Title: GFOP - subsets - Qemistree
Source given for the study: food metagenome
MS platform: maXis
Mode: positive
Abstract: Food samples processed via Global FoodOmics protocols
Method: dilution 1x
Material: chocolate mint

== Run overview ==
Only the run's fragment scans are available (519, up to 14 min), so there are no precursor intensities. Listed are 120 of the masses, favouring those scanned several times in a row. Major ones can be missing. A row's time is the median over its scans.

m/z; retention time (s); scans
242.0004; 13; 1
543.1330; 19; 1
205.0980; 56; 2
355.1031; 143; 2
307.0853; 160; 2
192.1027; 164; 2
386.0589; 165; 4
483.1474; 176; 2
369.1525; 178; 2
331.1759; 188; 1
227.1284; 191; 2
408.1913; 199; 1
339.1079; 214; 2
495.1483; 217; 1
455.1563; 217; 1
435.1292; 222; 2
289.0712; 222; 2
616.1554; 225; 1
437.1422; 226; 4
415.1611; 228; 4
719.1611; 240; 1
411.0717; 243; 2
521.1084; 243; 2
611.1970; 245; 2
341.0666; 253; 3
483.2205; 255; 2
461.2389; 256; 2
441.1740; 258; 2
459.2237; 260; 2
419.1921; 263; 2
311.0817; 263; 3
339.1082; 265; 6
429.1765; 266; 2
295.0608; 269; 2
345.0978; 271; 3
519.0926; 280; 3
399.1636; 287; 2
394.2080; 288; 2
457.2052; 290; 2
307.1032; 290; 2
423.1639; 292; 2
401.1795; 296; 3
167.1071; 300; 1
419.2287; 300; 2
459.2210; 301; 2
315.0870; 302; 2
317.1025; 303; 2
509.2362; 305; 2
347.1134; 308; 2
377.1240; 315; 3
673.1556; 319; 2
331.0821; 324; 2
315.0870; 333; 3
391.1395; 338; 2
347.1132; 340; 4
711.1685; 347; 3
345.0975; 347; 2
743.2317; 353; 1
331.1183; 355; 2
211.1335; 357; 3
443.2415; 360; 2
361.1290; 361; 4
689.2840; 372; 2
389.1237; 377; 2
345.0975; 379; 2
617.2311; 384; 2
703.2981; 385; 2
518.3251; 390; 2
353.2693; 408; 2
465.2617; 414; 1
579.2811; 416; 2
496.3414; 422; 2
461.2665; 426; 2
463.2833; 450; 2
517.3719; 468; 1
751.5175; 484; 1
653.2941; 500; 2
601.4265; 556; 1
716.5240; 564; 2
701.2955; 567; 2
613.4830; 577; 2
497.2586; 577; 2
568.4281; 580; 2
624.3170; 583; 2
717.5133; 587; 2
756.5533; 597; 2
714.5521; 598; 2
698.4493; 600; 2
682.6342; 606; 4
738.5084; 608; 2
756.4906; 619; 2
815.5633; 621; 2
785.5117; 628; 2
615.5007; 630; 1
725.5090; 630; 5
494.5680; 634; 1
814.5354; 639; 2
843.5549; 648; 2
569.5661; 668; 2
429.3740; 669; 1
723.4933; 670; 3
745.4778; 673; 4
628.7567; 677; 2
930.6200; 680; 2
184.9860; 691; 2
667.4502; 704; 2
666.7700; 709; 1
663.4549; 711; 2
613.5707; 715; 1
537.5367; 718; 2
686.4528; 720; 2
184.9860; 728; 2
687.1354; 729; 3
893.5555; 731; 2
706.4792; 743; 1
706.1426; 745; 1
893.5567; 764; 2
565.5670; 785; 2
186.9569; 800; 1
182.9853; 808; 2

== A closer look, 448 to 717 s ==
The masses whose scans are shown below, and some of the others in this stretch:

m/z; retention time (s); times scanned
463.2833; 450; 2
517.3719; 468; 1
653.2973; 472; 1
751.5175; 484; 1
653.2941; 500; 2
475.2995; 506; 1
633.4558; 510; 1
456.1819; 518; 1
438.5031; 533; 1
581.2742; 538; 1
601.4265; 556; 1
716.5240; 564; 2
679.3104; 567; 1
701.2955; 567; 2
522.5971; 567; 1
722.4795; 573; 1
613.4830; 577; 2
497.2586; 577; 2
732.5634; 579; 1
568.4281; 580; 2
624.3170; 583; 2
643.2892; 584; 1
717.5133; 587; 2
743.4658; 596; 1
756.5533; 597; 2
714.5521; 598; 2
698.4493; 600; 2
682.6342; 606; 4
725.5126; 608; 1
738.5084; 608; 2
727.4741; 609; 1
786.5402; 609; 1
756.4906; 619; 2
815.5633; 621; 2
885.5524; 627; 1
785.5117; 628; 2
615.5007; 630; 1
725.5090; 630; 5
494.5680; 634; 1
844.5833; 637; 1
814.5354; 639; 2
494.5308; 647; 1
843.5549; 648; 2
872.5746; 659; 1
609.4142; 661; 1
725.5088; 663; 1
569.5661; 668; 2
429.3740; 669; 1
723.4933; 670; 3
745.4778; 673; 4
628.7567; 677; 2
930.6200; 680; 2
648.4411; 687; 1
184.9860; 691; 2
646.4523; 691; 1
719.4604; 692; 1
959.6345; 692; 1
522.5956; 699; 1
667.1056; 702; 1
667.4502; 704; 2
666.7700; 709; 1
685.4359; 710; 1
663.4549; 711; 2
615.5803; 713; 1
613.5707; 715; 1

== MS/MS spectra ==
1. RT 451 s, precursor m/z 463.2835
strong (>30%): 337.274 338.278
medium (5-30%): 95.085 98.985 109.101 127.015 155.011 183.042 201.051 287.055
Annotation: [M+H]+ of C23H43O7P; a weak lead is CCCCCC=CCC=CCCCCCCCC(=O)OCC(O)COP(=O)(O)OCC or something close to it. Confidence 0.52.
Fragment ions: m/z 95.085 C7H11+ | m/z 98.985 H4O4P+ | m/z 109.101 C8H13+ | m/z 127.015 C2H8O4P+ | m/z 155.011 C3H8O5P+ | m/z 183.042 C5H12O5P+ | m/z 337.274 C21H37O3+
Possible structures for C23H43O7P [M+H]+ (probability): CCCCCC=CCC=CCCCCCCCC(=O)OCC(O)COP(=O)(O)OCC (41%) | CCCCCC=CCC=CCCCCCCCC(=O)OC(CO)COP(=O)(O)OCC (in silico) (5%) | none of these (54%)

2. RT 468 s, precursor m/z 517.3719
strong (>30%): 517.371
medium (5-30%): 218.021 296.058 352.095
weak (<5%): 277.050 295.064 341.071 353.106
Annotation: Tentative composition C26H54NaO8+. This ion alone may not settle the call.

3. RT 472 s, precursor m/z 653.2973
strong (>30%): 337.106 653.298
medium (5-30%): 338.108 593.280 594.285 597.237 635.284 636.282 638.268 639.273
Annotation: Tentative composition C37H41N4O7+.

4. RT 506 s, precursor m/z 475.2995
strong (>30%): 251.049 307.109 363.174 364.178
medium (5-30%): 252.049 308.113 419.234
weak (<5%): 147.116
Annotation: Likely formula C28H43O4P ([M+H]+, ion C28H44O4P+). Confidence 0.90.
Fragment ions: m/z 147.116 C11H15+ | m/z 307.109 C16H20O4P+ | m/z 363.174 C20H28O4P+ | m/z 419.234 C24H36O4P+ loss of C4H8

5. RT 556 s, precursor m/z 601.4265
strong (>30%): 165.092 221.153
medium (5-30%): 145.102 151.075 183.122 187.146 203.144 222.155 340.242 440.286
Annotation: Ion formula C40H57O4+; adduct and structure open. A better scan would help confirm this.

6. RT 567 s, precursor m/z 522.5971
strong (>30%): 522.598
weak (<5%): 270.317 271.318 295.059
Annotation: Tentative composition C36H76N+. Confidence 0.68.
Fragment ions: m/z 270.317 C18H40N+ | m/z 522.598 precursor

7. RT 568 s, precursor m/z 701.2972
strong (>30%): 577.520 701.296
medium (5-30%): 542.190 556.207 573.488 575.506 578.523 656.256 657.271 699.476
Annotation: Tentative composition C39H42N4NaO7+. This ion alone may not settle the call.

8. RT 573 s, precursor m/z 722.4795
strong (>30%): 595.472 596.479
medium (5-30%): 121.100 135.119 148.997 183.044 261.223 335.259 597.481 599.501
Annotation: Tentative composition C39H71NaO8P+. The selected precursor is its M+1 isotope peak. Confidence 0.52.

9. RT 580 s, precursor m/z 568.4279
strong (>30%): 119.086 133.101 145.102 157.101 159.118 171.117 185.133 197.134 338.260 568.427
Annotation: Small ions: 171.117 C13H15+, 159.118 C12H15+, 157.101 C12H13+, 145.102 C11H13+, 119.086 C9H11+.

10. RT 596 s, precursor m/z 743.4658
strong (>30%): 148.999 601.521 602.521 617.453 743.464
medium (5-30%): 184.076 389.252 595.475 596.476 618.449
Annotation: Tentative composition C41H69NaO8P+. This ion alone may not settle the call. Confidence 0.63.
Fragment ions: m/z 148.999 C2H7NaO4P+ | m/z 595.475 C39H63O4+ | m/z 601.521 C39H69O4+ | m/z 743.464 precursor

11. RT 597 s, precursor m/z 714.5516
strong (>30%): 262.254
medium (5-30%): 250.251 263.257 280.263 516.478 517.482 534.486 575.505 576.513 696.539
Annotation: A weak lead: HexCer 34:2;O3, C40H75NO9, [M+H]+. Confidence 0.52.
Fragment ions: m/z 262.254 C18H32N+ | m/z 280.263 C18H34NO+ | m/z 516.478 C34H62NO2+ | m/z 517.482 C31H65O5+ | m/z 575.505 C37H67O4+

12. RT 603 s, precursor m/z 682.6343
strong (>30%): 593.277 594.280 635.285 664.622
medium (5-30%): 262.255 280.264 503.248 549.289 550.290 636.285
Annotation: Tentative composition C42H84NO5+. A better scan would help confirm this. Some main peaks are unassigned, so the spectrum may be mixed.

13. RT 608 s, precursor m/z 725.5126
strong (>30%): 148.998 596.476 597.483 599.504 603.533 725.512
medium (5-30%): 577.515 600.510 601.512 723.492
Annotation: Ion formula C41H74O8P+; adduct and structure open. A better scan would help confirm this.

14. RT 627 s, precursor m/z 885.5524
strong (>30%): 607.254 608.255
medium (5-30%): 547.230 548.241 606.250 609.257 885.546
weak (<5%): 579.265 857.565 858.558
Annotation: Likely formula C55H72N4O6 ([M+H]+, ion C55H73N4O6+).

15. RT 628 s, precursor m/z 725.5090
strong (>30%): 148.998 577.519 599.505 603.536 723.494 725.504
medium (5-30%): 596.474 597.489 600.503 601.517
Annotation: Unknown.

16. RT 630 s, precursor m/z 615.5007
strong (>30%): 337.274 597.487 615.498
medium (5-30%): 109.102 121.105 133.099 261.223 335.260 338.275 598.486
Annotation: Ion formula C39H67O5+; adduct and structure open. A better scan would help confirm this.

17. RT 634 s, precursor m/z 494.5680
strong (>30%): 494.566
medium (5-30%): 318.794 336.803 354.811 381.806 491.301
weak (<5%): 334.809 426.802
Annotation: Likely inorganic or metal-containing ion. Confidence 0.80.

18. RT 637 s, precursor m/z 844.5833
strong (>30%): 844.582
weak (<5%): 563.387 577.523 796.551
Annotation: Tentative composition C47H84NNaO8P+.

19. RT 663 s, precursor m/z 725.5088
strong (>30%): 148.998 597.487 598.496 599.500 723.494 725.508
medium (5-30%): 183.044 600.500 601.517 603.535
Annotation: Likely formula C39H75O8P ([M+Na]+, ion C39H75NaO8P+). Confidence 0.94.
Fragment ions: m/z 148.998 C2H7NaO4P+ | m/z 183.044 C12H7O2+ | m/z 599.500 C37H68NaO4+ | m/z 601.517 C37H70NaO4+ | m/z 603.535 C37H72NaO4+ | m/z 725.508 precursor

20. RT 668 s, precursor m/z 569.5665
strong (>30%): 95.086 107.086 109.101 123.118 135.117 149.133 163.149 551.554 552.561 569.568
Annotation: Ion C40H73O+; neutral C40H72O, RDBE 5; structure open.
Fragment ions: m/z 95.086 C7H11+ | m/z 107.086 C8H11+ | m/z 109.101 C8H13+ | m/z 123.118 C9H15+ | m/z 135.117 C10H15+ | m/z 149.133 C11H17+ | m/z 163.149 C12H19+ | m/z 551.554 C40H71+ loss of H2O | m/z 569.568 precursor

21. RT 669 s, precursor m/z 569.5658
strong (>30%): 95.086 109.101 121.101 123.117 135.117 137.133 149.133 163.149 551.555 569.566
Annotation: Neutral losses: H2O to 551.555. Ranked ion formulas (unconfirmed): C40H73O+ 0.82. Top candidate: [M+H]+ of C40H72O. Under C40H73O+: peaks explained: 551.555 C40H71+, 163.149 C12H19+, 149.133 C11H17+, 137.133 C10H17+, 135.117 C10H15+, 123.117 C9H15+, 121.101 C9H13+, 109.101 C8H13+, 95.086 C7H11+.

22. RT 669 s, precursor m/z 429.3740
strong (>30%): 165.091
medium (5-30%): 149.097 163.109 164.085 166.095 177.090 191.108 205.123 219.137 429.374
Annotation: Likely formula C29H48O2 ([M+H]+, ion C29H49O2+). A better scan would help confirm this. Confidence 0.79.
Fragment ions: m/z 149.097 C10H13O+ | m/z 165.091 C10H13O2+ | m/z 191.108 C12H15O2+ | m/z 205.123 C13H17O2+ | m/z 429.374 precursor
Possible structures for C29H48O2 [M+H]+ (probability): Cc1c(C)c2c(c(C)c1O)CCC(C)(C=CCC(C)CCCC(C)CCCC(C)C)O2 (17%) | Cc1c(C)c2c(c(C)c1O)CCC(C)(CCCC(C)CCCC(C)CCC1CC1C)O2 (5%) | C=C(C)C(CCC(C)CCCC(C)C)CCC1(C)CCc2c(C)c(O)c(C)c(C)c2O1 (4%) | CCCCCCCCCCCCCC=CCC1(C)CCc2c(C)c(O)c(C)c(C)c2O1 (3%) | none of these (71%)

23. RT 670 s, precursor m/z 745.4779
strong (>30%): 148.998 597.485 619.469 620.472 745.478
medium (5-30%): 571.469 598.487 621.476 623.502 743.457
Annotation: Likely formula C41H71O8P ([M+Na]+, ion C41H71NaO8P+). Confidence 0.93.
Fragment ions: m/z 148.998 C2H7NaO4P+ | m/z 571.469 C35H64NaO4+ | m/z 597.485 C37H66NaO4+ | m/z 623.502 C39H68NaO4+ | m/z 745.478 precursor

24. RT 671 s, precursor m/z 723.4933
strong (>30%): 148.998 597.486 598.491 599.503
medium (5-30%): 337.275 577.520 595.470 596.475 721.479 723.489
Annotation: Appears at about the same time as scan 23, and together they fit one molecule, C41H71O8P, as [M+Na]+ there and [M+H]+ here. Going by this scan only: Tentative composition C39H73NaO8P+. This ion alone may not settle the call. Confidence 0.77.
Fragment ions: m/z 148.998 C2H7NaO4P+ | m/z 337.275 C21H37O3+ | m/z 599.503 C37H68NaO4+ | m/z 723.489 precursor

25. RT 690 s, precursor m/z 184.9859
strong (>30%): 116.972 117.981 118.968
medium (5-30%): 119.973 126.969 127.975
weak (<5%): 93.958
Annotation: Likely inorganic or metal-containing ion. Confidence 0.80.

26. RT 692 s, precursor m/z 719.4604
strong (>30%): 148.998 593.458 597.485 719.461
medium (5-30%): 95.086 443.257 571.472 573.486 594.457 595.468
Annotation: Likely formula C39H69O8P ([M+Na]+, ion C39H69NaO8P+). Confidence 0.91.
Fragment ions: m/z 95.086 C7H11+ | m/z 148.998 C2H7NaO4P+ | m/z 443.257 C23H40O6P+ | m/z 573.486 C35H66NaO4+ | m/z 597.485 C37H66NaO4+ | m/z 719.461 precursor

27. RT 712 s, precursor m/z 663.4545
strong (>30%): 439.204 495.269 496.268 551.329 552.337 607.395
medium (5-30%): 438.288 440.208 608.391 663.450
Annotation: [M+H]+ of Tris(2,4-di-tert-butylphenyl)phosphate (C42H63O4P); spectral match. CC(C)(C)c1ccc(OP(=O)(Oc2ccc(C(C)(C)C)cc2C(C)(C)C)Oc2ccc(C(C)(C)C)cc2C(C)(C)C)c(C(C)(C)C)c1.
Fragment ions: m/z 439.204 C26H32O4P+ | m/z 495.269 C30H40O4P+ | m/z 551.329 C34H48O4P+ | m/z 552.337 C34H49O4P+• | m/z 663.450 precursor

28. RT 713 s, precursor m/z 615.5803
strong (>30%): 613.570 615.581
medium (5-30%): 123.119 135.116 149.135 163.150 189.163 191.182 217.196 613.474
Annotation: Ion formula C38H76N2NaO2+; adduct and structure open. This ion alone may not settle the call.

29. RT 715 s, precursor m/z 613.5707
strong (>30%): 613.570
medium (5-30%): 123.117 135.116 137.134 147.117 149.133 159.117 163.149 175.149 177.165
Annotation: Small ions: 163.149 C12H19+, 159.117 C12H15+, 149.133 C11H17+, 147.117 C11H15+, 123.117 C9H15+. Ranked ion formulas (unconfirmed): C45H73+ 0.14.

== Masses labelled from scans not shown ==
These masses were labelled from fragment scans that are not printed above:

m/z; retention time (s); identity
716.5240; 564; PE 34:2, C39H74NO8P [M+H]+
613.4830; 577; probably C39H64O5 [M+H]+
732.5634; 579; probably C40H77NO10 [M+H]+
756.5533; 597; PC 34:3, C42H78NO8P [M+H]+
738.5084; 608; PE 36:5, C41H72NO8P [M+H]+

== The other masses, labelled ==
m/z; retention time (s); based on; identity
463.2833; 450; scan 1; tentatively CCCCCC=CCC=CCCCCCCCC(=O)OCC(O)COP(=O)(O)OCC or an isomer, C23H43O7P [M+H]+
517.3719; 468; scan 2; tentatively C26H54NaO8+
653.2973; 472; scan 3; tentatively C37H41N4O7+
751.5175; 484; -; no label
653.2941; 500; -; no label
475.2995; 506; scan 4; probably C28H43O4P [M+H]+
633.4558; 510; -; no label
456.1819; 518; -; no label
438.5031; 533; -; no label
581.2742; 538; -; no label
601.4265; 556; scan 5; probably C40H57O4+
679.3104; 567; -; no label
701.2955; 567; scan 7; tentatively C39H42N4NaO7+
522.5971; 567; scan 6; tentatively C36H76N+
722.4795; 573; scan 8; perhaps an isotope peak of C39H71NaO8P+
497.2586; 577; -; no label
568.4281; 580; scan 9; no label
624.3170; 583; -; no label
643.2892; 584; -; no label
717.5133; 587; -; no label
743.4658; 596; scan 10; tentatively C41H69NaO8P+
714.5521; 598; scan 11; tentatively HexCer 34:2;O3, C40H75NO9 [M+H]+
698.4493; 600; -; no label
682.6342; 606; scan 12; tentatively C42H84NO5+ (the spectrum may be mixed)
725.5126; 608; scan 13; probably C41H74O8P+
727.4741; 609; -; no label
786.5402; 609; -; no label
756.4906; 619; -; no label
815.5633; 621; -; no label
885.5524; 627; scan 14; probably C55H72N4O6 [M+H]+
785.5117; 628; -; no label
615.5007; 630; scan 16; probably C39H67O5+
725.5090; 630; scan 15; no label
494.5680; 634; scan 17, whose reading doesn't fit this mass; no label
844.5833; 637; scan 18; tentatively C47H84NNaO8P+
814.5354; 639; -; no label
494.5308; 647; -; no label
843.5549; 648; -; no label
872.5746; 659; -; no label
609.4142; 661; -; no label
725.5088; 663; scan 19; probably C39H75O8P [M+Na]+
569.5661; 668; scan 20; C40H73O+
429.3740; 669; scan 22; probably C29H48O2 [M+H]+
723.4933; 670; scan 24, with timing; tentatively C39H73NaO8P+, though it may just be [M+H]+ of the molecule that gives 745.4778 (C41H71O8P)
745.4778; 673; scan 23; probably C41H71O8P [M+Na]+
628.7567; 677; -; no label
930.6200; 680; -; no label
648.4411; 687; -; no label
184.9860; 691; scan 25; probably an inorganic or metal-containing ion
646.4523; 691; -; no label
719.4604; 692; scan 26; probably C39H69O8P [M+Na]+
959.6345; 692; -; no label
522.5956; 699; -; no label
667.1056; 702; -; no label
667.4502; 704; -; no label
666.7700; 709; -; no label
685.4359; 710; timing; probably [M+Na]+ of the molecule that gives 663.4549 (putatively Tris(2,4-di-tert-butylphenyl)phosphate), usually a lab contaminant
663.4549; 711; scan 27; putatively Tris(2,4-di-tert-butylphenyl)phosphate, C42H63O4P [M+H]+, usually a lab contaminant
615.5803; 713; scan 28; probably C38H76N2NaO2+
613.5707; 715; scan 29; no label

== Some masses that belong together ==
- At 711 s, 2 masses probably come from one molecule, putatively Tris(2,4-di-tert-butylphenyl)phosphate (C42H63O4P), usually a lab contaminant: 663.4549 [M+H]+ and 685.4359 [M+Na]+.